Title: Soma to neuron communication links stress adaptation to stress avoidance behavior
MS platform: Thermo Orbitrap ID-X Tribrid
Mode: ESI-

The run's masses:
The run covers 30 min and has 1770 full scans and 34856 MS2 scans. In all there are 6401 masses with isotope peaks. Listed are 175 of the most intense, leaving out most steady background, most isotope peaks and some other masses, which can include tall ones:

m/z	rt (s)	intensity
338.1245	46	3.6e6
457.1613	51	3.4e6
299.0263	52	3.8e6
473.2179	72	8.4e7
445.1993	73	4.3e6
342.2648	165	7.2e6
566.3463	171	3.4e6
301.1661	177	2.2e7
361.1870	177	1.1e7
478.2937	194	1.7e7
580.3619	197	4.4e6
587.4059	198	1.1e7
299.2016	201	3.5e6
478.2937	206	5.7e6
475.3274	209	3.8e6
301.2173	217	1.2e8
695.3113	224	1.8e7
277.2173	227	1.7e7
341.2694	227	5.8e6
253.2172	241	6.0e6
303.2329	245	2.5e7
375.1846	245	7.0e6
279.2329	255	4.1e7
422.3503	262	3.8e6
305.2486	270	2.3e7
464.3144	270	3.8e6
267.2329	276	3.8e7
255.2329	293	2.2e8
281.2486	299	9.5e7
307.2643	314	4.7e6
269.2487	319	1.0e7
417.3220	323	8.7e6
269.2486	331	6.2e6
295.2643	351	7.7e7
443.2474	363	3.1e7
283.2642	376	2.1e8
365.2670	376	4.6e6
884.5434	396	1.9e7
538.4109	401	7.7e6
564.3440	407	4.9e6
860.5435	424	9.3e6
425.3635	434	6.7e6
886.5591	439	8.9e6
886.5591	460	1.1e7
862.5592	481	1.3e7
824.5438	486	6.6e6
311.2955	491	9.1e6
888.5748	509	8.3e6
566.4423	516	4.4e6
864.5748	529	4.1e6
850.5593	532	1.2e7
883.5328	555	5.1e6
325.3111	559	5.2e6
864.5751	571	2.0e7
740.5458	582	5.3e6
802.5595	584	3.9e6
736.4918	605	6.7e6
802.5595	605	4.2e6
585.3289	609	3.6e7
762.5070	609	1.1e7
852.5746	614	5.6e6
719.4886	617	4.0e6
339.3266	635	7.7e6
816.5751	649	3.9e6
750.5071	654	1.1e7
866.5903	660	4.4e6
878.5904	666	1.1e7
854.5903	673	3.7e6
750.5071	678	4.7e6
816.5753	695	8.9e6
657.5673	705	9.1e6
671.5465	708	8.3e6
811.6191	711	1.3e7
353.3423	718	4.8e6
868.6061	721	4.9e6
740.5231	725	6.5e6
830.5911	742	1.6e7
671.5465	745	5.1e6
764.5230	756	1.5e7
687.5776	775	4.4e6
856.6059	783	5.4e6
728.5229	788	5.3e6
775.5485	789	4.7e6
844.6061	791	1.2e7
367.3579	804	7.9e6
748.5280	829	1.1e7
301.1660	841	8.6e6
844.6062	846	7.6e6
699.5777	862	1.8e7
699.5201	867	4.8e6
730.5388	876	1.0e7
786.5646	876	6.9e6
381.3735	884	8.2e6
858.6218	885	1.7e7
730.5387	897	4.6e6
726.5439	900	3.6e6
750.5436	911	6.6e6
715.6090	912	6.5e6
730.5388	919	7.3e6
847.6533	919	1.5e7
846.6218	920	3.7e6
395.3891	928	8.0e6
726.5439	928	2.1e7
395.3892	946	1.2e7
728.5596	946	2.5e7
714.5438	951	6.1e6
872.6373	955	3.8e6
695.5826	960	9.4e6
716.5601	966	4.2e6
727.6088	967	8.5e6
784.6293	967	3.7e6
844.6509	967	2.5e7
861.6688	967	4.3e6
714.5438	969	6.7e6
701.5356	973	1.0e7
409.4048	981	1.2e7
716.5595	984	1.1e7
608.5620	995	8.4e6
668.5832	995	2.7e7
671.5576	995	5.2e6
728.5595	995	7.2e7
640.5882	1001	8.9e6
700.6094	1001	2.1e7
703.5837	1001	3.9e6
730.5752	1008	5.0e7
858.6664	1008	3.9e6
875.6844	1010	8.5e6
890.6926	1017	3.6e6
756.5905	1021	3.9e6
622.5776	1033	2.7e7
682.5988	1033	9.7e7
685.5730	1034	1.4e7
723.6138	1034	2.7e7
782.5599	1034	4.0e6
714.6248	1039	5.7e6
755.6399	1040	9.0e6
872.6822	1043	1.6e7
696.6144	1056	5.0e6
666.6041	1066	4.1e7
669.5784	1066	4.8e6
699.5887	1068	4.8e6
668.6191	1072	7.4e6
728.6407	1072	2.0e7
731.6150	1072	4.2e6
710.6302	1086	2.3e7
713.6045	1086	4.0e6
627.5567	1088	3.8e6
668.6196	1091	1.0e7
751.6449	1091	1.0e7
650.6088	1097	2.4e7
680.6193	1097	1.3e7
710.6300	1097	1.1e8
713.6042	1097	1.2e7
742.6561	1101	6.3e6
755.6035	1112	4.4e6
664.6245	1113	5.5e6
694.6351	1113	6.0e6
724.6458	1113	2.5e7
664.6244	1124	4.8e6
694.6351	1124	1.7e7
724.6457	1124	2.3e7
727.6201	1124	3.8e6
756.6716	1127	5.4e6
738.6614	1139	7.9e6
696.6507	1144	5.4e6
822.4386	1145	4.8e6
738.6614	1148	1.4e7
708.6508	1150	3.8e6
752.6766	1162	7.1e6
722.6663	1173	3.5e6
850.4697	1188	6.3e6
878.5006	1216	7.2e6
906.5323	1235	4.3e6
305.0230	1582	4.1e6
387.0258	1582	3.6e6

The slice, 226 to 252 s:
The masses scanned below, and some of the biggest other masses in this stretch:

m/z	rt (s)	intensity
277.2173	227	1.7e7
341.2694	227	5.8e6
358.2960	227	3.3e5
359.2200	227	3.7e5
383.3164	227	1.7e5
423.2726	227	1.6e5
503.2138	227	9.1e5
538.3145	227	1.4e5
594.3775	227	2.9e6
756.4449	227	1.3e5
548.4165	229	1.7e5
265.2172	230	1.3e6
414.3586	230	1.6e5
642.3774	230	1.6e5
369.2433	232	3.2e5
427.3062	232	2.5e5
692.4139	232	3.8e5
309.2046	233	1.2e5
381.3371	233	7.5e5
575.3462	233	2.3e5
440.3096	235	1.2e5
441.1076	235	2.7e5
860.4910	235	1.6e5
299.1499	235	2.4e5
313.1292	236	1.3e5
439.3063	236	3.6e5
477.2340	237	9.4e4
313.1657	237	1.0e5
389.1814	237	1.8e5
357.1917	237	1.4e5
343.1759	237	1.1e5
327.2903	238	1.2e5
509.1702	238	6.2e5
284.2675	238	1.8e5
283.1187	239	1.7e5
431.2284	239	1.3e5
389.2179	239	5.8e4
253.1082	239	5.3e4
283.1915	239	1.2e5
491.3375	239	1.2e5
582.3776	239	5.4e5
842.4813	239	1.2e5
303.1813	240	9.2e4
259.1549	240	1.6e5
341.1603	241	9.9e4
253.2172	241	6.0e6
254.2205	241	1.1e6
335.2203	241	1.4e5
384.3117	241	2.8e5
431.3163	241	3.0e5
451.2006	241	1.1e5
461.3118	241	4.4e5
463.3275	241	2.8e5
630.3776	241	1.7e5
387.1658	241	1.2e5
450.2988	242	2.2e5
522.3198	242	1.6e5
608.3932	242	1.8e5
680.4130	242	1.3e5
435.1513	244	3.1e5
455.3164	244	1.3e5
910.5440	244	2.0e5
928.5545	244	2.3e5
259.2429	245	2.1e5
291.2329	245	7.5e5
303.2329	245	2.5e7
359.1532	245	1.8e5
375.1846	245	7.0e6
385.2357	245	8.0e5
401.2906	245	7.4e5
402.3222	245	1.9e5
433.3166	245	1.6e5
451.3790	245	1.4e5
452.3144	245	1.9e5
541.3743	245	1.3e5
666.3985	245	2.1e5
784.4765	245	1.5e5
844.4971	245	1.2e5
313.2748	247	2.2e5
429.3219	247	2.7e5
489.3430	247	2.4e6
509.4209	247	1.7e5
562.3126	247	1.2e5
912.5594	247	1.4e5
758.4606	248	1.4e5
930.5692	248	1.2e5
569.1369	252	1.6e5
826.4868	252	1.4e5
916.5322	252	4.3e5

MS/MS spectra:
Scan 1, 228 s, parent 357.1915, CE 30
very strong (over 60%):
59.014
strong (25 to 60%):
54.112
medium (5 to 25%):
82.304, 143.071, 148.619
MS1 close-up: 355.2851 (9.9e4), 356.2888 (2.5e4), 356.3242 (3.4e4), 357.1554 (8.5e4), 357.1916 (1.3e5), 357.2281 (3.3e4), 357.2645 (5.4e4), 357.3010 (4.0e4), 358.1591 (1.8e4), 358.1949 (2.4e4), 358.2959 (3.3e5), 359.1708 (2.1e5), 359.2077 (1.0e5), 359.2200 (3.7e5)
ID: Tentative composition C18H29O7-. The spectrum may be mixed.
Annotated peaks: 143.071 C7H11O3-; 59.014 C2H3O2-

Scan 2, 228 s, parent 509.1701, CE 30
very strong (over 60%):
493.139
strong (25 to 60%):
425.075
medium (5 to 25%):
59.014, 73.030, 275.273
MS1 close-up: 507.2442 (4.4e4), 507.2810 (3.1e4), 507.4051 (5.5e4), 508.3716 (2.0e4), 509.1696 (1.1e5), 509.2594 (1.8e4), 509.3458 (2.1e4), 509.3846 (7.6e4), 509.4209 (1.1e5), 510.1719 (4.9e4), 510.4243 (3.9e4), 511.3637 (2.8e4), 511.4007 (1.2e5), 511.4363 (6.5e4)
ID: Unknown. The spectrum may be mixed.

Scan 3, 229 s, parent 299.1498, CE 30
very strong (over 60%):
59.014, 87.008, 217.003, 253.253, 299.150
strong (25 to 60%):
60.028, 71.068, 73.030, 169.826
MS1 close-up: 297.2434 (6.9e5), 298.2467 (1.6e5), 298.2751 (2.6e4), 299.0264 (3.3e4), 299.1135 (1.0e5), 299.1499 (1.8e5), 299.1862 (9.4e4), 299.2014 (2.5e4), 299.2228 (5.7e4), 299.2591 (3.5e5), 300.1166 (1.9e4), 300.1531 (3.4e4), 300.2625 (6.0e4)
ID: The ion is C15H23O6-. Another ion of the same compound would help confirm this. The spectrum may be mixed.

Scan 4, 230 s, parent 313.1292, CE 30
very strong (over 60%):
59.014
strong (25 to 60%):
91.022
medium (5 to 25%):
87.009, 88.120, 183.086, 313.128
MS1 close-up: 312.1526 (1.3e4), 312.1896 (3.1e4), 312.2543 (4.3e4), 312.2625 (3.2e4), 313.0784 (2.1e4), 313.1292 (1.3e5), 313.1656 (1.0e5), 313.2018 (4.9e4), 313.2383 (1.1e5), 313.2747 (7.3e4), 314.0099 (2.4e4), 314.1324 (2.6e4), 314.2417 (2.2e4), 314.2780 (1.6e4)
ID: Tentative composition C15H21O7-. This scan alone may not settle the call. The spectrum may be mixed.
Annotated peaks: 313.128 C15H21O7- (precursor); 87.009 C3H3O3-; 59.014 C2H3O2-

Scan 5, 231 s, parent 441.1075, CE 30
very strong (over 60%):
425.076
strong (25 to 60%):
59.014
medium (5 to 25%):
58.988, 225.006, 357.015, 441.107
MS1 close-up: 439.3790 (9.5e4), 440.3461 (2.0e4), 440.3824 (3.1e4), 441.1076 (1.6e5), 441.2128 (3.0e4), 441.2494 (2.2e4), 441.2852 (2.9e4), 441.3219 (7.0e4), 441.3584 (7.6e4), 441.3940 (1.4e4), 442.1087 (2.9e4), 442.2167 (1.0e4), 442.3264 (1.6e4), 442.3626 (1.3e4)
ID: Tentative composition C20H18ClN6O4-. This scan alone may not settle the call. The spectrum may be mixed.
Ranked candidates for C20H18N6O4 [M+Cl]-: CC(=O)OCCN(CCC#N)c1ccc(N=Nc2ccc([N+](=O)[O-])cc2C#N)cc1 29%; not listed 71%
Annotated peaks: 441.107 C20H18ClN6O4- (precursor); 425.076 C19H14ClN6O4- loss of CH4; 225.006 C9H6ClN2O3-; 59.014 C2H3O2-

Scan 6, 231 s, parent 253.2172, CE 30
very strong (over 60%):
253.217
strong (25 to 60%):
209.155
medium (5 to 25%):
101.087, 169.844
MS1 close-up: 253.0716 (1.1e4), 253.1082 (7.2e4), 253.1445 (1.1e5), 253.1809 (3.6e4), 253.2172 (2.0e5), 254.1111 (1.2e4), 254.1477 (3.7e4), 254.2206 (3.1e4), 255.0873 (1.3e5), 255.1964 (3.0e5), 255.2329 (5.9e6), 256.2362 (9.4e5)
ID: Likely formula C16H30O2 ([M-H]-, ion C16H29O2-). The spectrum may be mixed.
Annotated peaks: 253.217 C16H29O2- (precursor); 209.155 C13H21O2- loss of C3H8

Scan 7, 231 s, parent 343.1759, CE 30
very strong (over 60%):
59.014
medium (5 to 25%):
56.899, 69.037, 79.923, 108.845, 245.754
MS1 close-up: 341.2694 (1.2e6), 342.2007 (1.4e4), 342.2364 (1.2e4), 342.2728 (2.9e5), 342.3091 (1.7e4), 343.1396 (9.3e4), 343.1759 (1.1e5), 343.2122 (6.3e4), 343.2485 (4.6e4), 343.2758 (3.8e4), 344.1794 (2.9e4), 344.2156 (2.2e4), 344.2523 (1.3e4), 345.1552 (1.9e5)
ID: Tentative composition C17H27O7-. The spectrum may be mixed.

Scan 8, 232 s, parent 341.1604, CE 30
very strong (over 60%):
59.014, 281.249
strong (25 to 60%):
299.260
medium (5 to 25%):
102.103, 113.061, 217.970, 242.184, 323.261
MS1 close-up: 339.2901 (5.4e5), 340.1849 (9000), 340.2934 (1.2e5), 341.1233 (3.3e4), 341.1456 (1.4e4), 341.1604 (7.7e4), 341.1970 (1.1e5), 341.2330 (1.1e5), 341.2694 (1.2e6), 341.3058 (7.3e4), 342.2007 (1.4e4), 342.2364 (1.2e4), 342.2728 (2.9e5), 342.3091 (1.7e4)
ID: Tentative composition C17H25O7-. This scan alone may not settle the call. The spectrum may be mixed.

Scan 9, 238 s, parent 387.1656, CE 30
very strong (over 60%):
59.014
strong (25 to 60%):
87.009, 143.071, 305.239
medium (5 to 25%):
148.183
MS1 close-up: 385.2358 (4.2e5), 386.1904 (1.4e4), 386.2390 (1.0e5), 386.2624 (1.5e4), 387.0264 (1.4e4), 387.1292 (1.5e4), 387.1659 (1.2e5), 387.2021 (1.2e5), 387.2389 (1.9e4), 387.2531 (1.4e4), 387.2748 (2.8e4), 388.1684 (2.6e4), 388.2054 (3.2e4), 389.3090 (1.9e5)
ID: The ion is C18H27O9-.
Annotated peaks: 143.071 C7H11O3-; 87.009 C3H3O3-; 59.014 C2H3O2-

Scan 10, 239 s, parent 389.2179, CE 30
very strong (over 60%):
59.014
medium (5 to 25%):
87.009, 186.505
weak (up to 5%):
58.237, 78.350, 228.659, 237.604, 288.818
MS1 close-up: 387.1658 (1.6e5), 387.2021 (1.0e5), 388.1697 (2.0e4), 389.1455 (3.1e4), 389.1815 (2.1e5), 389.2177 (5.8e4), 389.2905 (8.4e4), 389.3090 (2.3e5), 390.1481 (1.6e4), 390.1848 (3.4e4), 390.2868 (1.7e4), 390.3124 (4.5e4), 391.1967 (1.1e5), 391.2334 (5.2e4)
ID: Tentative composition C19H33O8-. The spectrum may be mixed.
Annotated peaks: 87.009 C3H3O3-; 59.014 C2H3O2-

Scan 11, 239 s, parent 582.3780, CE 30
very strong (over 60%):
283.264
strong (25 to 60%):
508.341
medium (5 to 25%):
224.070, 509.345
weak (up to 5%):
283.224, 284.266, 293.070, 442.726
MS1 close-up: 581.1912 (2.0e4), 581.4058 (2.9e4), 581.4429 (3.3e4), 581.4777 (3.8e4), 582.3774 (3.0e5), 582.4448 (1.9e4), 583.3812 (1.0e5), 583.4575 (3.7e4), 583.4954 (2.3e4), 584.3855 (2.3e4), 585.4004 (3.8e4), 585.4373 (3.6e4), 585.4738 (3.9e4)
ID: LPC 18:0, C26H54NO7P, [M+CH3COO]- (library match). Belongs to lysophosphatidylcholine.
Annotated peaks: 508.341 C25H51NO7P- loss of C3H6O2; 283.264 C18H35O2-; 224.070 C7H15NO5P-

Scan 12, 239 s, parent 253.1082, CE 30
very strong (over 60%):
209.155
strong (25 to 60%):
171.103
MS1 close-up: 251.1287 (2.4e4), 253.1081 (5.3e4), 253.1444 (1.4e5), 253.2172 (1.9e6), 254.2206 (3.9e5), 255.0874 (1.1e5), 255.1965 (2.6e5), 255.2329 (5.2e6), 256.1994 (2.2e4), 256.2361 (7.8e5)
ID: Tentative composition C13H17O5-. Another ion of the same compound would help confirm this. The spectrum may be mixed.

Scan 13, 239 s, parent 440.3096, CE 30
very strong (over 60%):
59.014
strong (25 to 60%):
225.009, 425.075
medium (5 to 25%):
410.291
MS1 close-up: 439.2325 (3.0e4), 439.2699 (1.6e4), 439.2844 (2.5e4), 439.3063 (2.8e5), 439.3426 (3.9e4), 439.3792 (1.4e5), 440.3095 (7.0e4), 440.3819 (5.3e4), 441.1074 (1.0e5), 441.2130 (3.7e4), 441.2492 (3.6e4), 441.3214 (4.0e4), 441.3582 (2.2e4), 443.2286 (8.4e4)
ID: Tentative composition C25H43O6-. The selected precursor is its M+1 isotope peak. The spectrum may be mixed.

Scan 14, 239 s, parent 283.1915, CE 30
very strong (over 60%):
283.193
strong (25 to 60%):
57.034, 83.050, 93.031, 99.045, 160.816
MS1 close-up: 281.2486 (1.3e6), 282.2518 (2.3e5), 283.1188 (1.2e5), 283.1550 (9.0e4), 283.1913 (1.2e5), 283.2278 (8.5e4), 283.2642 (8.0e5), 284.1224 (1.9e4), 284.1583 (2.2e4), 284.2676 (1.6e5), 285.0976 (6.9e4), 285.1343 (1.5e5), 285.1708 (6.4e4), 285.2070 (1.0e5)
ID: Tentative composition C16H27O4-. The spectrum may be mixed.
Annotated peaks: 283.193 C16H27O4- (precursor); 99.045 C5H7O2- loss of C11H20O2; 83.050 C5H7O-; 57.034 C3H5O-

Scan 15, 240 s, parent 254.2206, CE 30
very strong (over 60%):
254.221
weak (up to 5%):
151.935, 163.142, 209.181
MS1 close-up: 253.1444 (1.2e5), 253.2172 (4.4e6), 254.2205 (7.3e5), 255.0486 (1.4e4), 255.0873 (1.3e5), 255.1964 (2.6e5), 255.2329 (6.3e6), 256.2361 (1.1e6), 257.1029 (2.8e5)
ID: Tentative composition C16H29O2-. The selected precursor is its M+1 isotope peak.

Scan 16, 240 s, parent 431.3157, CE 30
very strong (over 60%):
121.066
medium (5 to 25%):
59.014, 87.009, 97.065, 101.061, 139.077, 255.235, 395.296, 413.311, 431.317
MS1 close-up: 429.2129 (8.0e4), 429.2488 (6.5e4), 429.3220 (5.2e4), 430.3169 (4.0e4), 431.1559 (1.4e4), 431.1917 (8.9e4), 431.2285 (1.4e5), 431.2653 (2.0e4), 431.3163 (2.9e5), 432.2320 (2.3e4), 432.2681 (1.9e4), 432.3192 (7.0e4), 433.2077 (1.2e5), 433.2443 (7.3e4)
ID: Likely formula C27H44O4 ([M-H]-, ion C27H43O4-). Likely class: Steroids and steroid derivatives.
Ranked candidates for C27H44O4 [M-H]-: CC(C)CC=CC(C)C1CCC2C3CC(O)C4(O)CC(O)CC(=O)C4(C)C3CCC12C 10%; C=C1C(=CC=C2CCCC3(C)C2CCC3C(C)CCC(O)C(C)C)CC(O)(O)CC1O 7%; C=C1C(=CC=C2CC(O)CC3(C)C2CCC3C(C)CCCC(C)(C)O)CC(O)CC1O 5%; not listed 78%
Annotated peaks: 431.317 C27H43O4- (precursor); 395.296 C27H39O2- loss of 2 H2O; 139.077 C8H11O2-; 121.066 C8H9O-; 101.061 C5H9O2-; 97.065 C6H9O-; 87.009 C3H3O3-; 59.014 C2H3O2-

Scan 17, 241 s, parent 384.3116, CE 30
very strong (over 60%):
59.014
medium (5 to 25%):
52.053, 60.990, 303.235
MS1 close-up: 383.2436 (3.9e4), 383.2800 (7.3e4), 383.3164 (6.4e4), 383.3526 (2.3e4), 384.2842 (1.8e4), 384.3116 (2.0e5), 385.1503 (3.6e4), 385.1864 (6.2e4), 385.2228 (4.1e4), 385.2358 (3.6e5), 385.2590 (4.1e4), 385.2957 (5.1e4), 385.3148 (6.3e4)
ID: Tentative composition C22H42NO4-.
Ranked candidates for C22H43NO4 [M-H]-: 1,2-diacetylsphingosine, CCCCCCCCCCCCCCCC(O)C(COC(C)=O)NC(C)=O 8%; [(2R,3S)-2-acetamido-1-hydroxyoctadecan-3-yl] acetate, CCCCCCCCCCCCCCCC(OC(C)=O)C(CO)NC(C)=O 6%; not listed 86%
Annotated peaks: 59.014 C2H3O2-

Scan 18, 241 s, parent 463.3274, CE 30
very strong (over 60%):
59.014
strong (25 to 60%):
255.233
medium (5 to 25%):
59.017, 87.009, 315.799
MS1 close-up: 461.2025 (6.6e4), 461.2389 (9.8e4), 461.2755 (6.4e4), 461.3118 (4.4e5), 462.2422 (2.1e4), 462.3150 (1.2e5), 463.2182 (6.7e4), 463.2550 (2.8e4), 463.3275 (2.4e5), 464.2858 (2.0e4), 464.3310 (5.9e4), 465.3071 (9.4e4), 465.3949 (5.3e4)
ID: Tentative composition C24H47O8-.
Annotated peaks: 255.233 C16H31O2-; 87.009 C3H3O3-; 59.014 C2H3O2-

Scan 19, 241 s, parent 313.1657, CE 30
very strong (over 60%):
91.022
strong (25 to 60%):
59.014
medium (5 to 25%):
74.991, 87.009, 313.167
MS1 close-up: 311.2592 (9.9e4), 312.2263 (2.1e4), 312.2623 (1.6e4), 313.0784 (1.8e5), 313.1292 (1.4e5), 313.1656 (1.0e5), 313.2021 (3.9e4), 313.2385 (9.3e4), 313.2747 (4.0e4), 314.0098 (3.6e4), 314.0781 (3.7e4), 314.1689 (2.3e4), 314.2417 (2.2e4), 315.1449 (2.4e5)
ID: Tentative composition C16H25O6-. This scan alone may not settle the call. Some main peaks are unassigned, so the spectrum may be mixed. The spectrum may be mixed.

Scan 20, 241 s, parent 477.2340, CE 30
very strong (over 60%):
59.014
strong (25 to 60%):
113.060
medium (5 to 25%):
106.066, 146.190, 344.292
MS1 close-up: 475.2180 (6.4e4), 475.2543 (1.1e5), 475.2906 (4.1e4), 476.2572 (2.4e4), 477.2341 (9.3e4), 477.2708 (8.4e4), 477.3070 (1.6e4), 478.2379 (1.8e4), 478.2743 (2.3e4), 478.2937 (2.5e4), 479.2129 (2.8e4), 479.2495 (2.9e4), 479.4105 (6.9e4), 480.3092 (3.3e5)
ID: Tentative composition C22H37O11-. The spectrum may be mixed.
Annotated peaks: 113.060 C6H9O2-; 59.014 C2H3O2-

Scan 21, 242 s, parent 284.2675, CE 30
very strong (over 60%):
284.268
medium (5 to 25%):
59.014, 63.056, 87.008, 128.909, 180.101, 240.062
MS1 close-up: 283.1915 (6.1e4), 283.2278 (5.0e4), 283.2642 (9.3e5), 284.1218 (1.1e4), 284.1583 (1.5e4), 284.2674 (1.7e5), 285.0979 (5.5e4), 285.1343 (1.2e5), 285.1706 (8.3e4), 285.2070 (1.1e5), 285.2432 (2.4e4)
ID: Tentative composition C18H35O2-. The selected precursor is its M+1 isotope peak.

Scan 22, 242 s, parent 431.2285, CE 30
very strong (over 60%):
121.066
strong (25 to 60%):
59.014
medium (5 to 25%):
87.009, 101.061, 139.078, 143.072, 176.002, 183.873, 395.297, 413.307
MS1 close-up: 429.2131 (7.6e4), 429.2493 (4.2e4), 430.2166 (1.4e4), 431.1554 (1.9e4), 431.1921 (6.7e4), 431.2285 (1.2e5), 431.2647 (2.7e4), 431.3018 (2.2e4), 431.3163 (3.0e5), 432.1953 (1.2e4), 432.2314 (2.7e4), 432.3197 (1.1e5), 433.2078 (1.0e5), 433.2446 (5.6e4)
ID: The ion is C21H35O9-. This scan alone may not settle the call. The spectrum may be mixed.
Annotated peaks: 143.072 C7H11O3-; 121.066 C8H9O-; 101.061 C5H9O2-; 87.009 C3H3O3-; 59.014 C2H3O2-

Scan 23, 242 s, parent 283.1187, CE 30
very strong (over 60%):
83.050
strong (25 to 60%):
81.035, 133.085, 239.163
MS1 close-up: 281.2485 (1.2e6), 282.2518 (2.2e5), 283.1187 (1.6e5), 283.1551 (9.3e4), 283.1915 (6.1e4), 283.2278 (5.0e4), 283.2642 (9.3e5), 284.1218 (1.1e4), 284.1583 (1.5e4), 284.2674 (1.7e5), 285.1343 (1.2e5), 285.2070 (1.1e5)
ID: Tentative composition C14H19O6-. This scan alone may not settle the call. The spectrum may be mixed.
Annotated peaks: 83.050 C5H7O-; 81.035 C5H5O-

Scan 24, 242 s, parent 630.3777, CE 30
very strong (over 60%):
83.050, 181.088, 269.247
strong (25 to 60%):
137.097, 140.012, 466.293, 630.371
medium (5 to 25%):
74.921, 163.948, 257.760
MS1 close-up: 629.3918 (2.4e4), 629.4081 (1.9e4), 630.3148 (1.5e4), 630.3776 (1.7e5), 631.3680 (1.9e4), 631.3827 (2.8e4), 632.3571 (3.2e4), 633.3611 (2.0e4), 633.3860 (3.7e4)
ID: No annotation.

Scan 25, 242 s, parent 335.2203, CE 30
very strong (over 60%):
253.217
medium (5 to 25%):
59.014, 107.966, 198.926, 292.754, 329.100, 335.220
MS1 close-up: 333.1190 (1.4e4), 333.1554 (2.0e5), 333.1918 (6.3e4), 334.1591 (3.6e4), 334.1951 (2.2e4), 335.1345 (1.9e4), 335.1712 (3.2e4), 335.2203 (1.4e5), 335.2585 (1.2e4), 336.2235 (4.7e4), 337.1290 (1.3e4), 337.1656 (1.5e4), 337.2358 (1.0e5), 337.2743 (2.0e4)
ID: Appears at about the same time as scan 6, and the two masses fit one molecule, C16H30O2, as [M-H]- there and [M-H+CH3COONa]- here. The ion is then C18H32NaO4-.
Annotated peaks: 335.220 C18H32NaO4- (precursor); 253.217 C16H29O2- loss of C2H3NaO2; 59.014 C2H3O2-

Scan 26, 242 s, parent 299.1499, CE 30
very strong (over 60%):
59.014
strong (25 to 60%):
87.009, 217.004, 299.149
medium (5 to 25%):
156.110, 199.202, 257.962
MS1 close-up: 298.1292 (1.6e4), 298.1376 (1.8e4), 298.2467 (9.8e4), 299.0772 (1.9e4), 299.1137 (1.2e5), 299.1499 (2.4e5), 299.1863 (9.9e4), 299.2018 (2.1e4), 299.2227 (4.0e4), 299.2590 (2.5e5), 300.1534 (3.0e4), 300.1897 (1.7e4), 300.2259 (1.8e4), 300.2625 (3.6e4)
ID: The ion is C15H23O6-. Another ion of the same compound would help confirm this.
Annotated peaks: 299.149 C15H23O6- (precursor); 87.009 C3H3O3-; 59.014 C2H3O2-

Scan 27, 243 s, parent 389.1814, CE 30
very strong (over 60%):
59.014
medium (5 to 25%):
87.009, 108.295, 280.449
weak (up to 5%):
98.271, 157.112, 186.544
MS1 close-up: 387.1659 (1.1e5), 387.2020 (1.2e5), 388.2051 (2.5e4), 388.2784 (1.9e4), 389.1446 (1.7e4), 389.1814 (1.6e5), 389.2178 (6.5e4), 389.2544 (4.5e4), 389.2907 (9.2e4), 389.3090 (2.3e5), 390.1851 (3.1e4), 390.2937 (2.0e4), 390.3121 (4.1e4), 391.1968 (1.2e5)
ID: The ion is C18H29O9-. The spectrum may be mixed.
Annotated peaks: 87.009 C3H3O3-; 59.014 C2H3O2-

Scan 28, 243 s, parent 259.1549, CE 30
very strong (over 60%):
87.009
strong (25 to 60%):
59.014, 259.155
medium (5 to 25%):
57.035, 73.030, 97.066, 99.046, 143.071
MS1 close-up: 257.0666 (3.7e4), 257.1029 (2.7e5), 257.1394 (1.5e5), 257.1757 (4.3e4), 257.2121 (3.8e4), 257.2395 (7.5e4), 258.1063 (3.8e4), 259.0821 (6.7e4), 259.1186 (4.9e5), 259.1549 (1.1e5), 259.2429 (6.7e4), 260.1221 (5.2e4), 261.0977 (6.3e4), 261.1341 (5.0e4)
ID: The ion is C13H23O5-.
Annotated peaks: 259.155 C13H23O5- (precursor); 143.071 C7H11O3- loss of C6H12O2; 99.046 C5H7O2- loss of C8H16O3; 97.066 C6H9O- loss of C7H14O4; 87.009 C3H3O3- loss of C10H20O2; 73.030 C3H5O2- loss of C10H18O3; 59.014 C2H3O2-; 57.035 C3H5O-

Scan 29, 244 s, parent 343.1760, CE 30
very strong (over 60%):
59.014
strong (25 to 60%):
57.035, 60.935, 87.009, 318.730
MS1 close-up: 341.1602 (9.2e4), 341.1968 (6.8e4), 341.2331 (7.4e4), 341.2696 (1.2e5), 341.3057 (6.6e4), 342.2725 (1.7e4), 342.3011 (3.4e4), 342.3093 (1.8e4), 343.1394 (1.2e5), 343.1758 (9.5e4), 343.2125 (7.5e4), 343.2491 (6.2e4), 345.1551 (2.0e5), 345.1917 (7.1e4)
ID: The ion is C17H27O7-.
Annotated peaks: 87.009 C3H3O3-; 59.014 C2H3O2-; 57.035 C3H5O-

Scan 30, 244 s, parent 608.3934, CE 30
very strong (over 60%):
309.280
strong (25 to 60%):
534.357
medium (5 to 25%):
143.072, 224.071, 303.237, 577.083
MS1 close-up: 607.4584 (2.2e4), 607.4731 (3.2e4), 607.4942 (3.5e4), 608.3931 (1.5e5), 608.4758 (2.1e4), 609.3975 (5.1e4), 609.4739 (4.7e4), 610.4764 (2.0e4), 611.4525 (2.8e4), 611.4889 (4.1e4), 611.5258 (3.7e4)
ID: A weak lead: LPC 20:1 or its isomer PC O-20:1, C28H56NO7P, [M+CH3COO]-.
Annotated peaks: 534.357 C27H53NO7P- loss of C3H6O2; 309.280 C20H37O2-; 143.072 C7H11O3-

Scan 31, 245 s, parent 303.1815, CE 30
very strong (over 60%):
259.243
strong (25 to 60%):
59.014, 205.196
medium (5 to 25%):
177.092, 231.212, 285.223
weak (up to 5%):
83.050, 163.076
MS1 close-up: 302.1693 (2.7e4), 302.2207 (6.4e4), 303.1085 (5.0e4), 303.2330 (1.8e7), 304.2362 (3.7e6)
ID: The ion is C15H27O6-. This scan alone may not settle the call. The spectrum may be mixed.

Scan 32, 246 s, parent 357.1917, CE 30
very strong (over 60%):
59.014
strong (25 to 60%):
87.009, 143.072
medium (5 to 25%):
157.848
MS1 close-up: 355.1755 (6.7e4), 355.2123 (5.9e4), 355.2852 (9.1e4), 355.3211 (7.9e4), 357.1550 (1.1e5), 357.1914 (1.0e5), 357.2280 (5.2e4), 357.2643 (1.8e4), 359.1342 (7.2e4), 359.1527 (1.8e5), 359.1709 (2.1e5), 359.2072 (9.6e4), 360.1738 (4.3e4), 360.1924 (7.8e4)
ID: The ion is C18H29O7-.
Annotated peaks: 143.072 C7H11O3-; 87.009 C3H3O3-; 59.014 C2H3O2-

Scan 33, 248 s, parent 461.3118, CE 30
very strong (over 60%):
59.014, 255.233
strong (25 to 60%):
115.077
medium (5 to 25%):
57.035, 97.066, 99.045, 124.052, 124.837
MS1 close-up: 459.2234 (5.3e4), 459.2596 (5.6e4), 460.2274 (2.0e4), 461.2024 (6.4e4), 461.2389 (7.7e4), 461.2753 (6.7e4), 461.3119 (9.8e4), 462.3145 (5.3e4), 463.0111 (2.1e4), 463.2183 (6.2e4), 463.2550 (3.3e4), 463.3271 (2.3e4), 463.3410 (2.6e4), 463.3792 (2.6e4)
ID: The ion is C24H45O8-. Another ion of the same compound would help confirm this.
Annotated peaks: 255.233 C16H31O2-; 124.052 C7H8O2-•; 115.077 C6H11O2-; 99.045 C5H7O2-; 97.066 C6H9O-; 59.014 C2H3O2-; 57.035 C3H5O-

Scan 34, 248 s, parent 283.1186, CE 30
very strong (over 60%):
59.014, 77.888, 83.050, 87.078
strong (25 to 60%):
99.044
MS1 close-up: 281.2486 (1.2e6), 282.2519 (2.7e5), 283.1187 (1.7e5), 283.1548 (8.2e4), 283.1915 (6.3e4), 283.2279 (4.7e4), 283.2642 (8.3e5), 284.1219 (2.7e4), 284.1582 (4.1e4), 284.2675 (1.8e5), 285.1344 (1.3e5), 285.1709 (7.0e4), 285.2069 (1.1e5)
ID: The ion is C14H19O6-.
Annotated peaks: 99.044 C5H7O2- loss of C9H12O4; 83.050 C5H7O-; 59.014 C2H3O2-

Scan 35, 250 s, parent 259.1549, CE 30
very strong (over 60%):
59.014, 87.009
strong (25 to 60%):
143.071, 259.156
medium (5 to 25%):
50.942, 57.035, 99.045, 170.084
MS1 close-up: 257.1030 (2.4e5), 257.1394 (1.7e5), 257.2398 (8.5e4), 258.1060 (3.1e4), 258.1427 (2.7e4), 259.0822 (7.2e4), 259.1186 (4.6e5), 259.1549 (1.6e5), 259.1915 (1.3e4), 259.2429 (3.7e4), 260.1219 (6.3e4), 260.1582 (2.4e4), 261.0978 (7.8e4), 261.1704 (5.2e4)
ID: The ion is C13H23O5-.
Annotated peaks: 259.156 C13H23O5- (precursor); 143.071 C7H11O3- loss of C6H12O2; 99.045 C5H7O2- loss of C8H16O3; 87.009 C3H3O3- loss of C10H20O2; 59.014 C2H3O2-; 57.035 C3H5O-

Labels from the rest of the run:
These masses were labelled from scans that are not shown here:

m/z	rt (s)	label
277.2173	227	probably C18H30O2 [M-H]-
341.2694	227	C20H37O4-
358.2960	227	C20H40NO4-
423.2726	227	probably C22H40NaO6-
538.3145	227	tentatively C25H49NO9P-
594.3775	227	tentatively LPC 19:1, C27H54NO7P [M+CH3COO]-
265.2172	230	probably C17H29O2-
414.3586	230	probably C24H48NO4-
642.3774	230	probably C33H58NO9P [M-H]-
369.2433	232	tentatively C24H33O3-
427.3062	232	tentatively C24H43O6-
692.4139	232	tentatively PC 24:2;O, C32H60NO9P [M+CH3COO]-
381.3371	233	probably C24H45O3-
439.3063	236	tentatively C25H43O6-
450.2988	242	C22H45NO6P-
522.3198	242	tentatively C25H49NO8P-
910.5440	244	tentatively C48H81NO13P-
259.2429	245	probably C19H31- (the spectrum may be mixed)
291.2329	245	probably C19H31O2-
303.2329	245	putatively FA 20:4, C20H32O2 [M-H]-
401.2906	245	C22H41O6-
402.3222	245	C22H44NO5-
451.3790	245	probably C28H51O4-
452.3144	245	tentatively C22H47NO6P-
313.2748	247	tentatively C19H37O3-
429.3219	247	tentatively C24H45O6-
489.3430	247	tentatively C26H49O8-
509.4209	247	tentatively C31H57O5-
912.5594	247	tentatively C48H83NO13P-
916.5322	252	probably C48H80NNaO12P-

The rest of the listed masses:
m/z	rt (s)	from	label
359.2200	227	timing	probably [M-H+CH3COONa]- of the molecule that gives 277.2173 (C18H30O2)
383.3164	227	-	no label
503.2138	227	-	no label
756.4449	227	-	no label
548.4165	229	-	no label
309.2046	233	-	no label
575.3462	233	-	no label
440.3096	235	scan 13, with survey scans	probably an isotope peak of 439.3063
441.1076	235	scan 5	tentatively C20H18ClN6O4- (the spectrum may be mixed)
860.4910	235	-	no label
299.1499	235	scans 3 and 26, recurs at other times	probably C15H23O6- (the spectrum may be mixed) (perhaps background, or a peak's tail)
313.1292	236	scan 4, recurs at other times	tentatively C15H21O7- (the spectrum may be mixed) (perhaps background, or a peak's tail)
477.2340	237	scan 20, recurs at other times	tentatively C22H37O11- (the spectrum may be mixed) (perhaps background, or a peak's tail)
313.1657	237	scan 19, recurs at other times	tentatively C16H25O6- (the spectrum may be mixed) (perhaps background, or a peak's tail)
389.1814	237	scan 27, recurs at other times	C18H29O9- (the spectrum may be mixed) (perhaps background, or a peak's tail)
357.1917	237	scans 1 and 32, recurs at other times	tentatively C18H29O7- (the spectrum may be mixed) (perhaps background, or a peak's tail)
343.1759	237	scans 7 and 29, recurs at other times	tentatively C17H27O7- (the spectrum may be mixed) (perhaps background, or a peak's tail)
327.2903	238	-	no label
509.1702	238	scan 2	no label
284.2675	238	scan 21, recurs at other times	perhaps an isotope peak of C18H35O2- (perhaps background, or a peak's tail)
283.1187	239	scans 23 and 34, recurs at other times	tentatively C14H19O6- (the spectrum may be mixed) (perhaps background, or a peak's tail)
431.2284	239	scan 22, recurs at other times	probably C21H35O9- (the spectrum may be mixed) (perhaps background, or a peak's tail)
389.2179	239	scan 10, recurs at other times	tentatively C19H33O8- (the spectrum may be mixed) (perhaps background, or a peak's tail)
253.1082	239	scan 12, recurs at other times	tentatively C13H17O5- (the spectrum may be mixed) (perhaps background, or a peak's tail)
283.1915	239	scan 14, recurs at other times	tentatively C16H27O4- (the spectrum may be mixed) (perhaps background, or a peak's tail)
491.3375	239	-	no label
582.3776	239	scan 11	putatively LPC 18:0, C26H54NO7P [M+CH3COO]-
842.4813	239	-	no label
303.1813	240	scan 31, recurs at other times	probably C15H27O6- (the spectrum may be mixed) (perhaps background, or a peak's tail)
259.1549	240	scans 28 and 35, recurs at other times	C13H23O5- (perhaps background, or a peak's tail)
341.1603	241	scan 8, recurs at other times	tentatively C17H25O7- (the spectrum may be mixed) (perhaps background, or a peak's tail)
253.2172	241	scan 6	probably C16H30O2 [M-H]- (the spectrum may be mixed)
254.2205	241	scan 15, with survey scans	probably an isotope peak of 253.2172
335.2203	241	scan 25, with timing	probably [M-H+CH3COONa]- of the molecule that gives 253.2172 (C16H30O2)
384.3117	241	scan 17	tentatively C22H42NO4-
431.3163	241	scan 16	probably C27H44O4 [M-H]-
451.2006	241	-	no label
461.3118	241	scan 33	probably C24H45O8-
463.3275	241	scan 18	tentatively C24H47O8-
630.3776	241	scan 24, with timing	probably [M-H+CH3COONa]- of the molecule that gives 608.3932 (tentatively LPC 20:1 or its isomer PC O-20:1)
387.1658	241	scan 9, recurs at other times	C18H27O9- (perhaps background, or a peak's tail)
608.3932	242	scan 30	tentatively LPC 20:1 or its isomer PC O-20:1, C28H56NO7P [M+CH3COO]-
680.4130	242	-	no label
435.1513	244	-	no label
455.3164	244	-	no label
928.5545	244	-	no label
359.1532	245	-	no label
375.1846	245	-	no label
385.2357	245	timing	probably [M-H+CH3COONa]- of the molecule that gives 303.2329 (putatively FA 20:4)
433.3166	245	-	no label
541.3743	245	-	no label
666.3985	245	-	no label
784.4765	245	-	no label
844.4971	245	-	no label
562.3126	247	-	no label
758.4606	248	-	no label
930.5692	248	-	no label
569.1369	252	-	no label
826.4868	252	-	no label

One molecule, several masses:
- At 227 s, 2 masses probably come from one molecule, C18H30O2: 277.2173 [M-H]- and 359.2200 [M-H+CH3COONa]-.
- At 241 s, 2 masses probably come from one molecule, C16H30O2: 253.2172 [M-H]- and 335.2203 [M-H+CH3COONa]-.
- At 242 s, 2 masses probably come from one molecule, tentatively LPC 20:1 or its isomer PC O-20:1 (C28H56NO7P): 608.3932 [M+CH3COO]- and 630.3776 [M-H+CH3COONa]-.
- At 245 s, 2 masses probably come from one molecule, putatively FA 20:4 (C20H32O2): 303.2329 [M-H]- and 385.2357 [M-H+CH3COONa]-.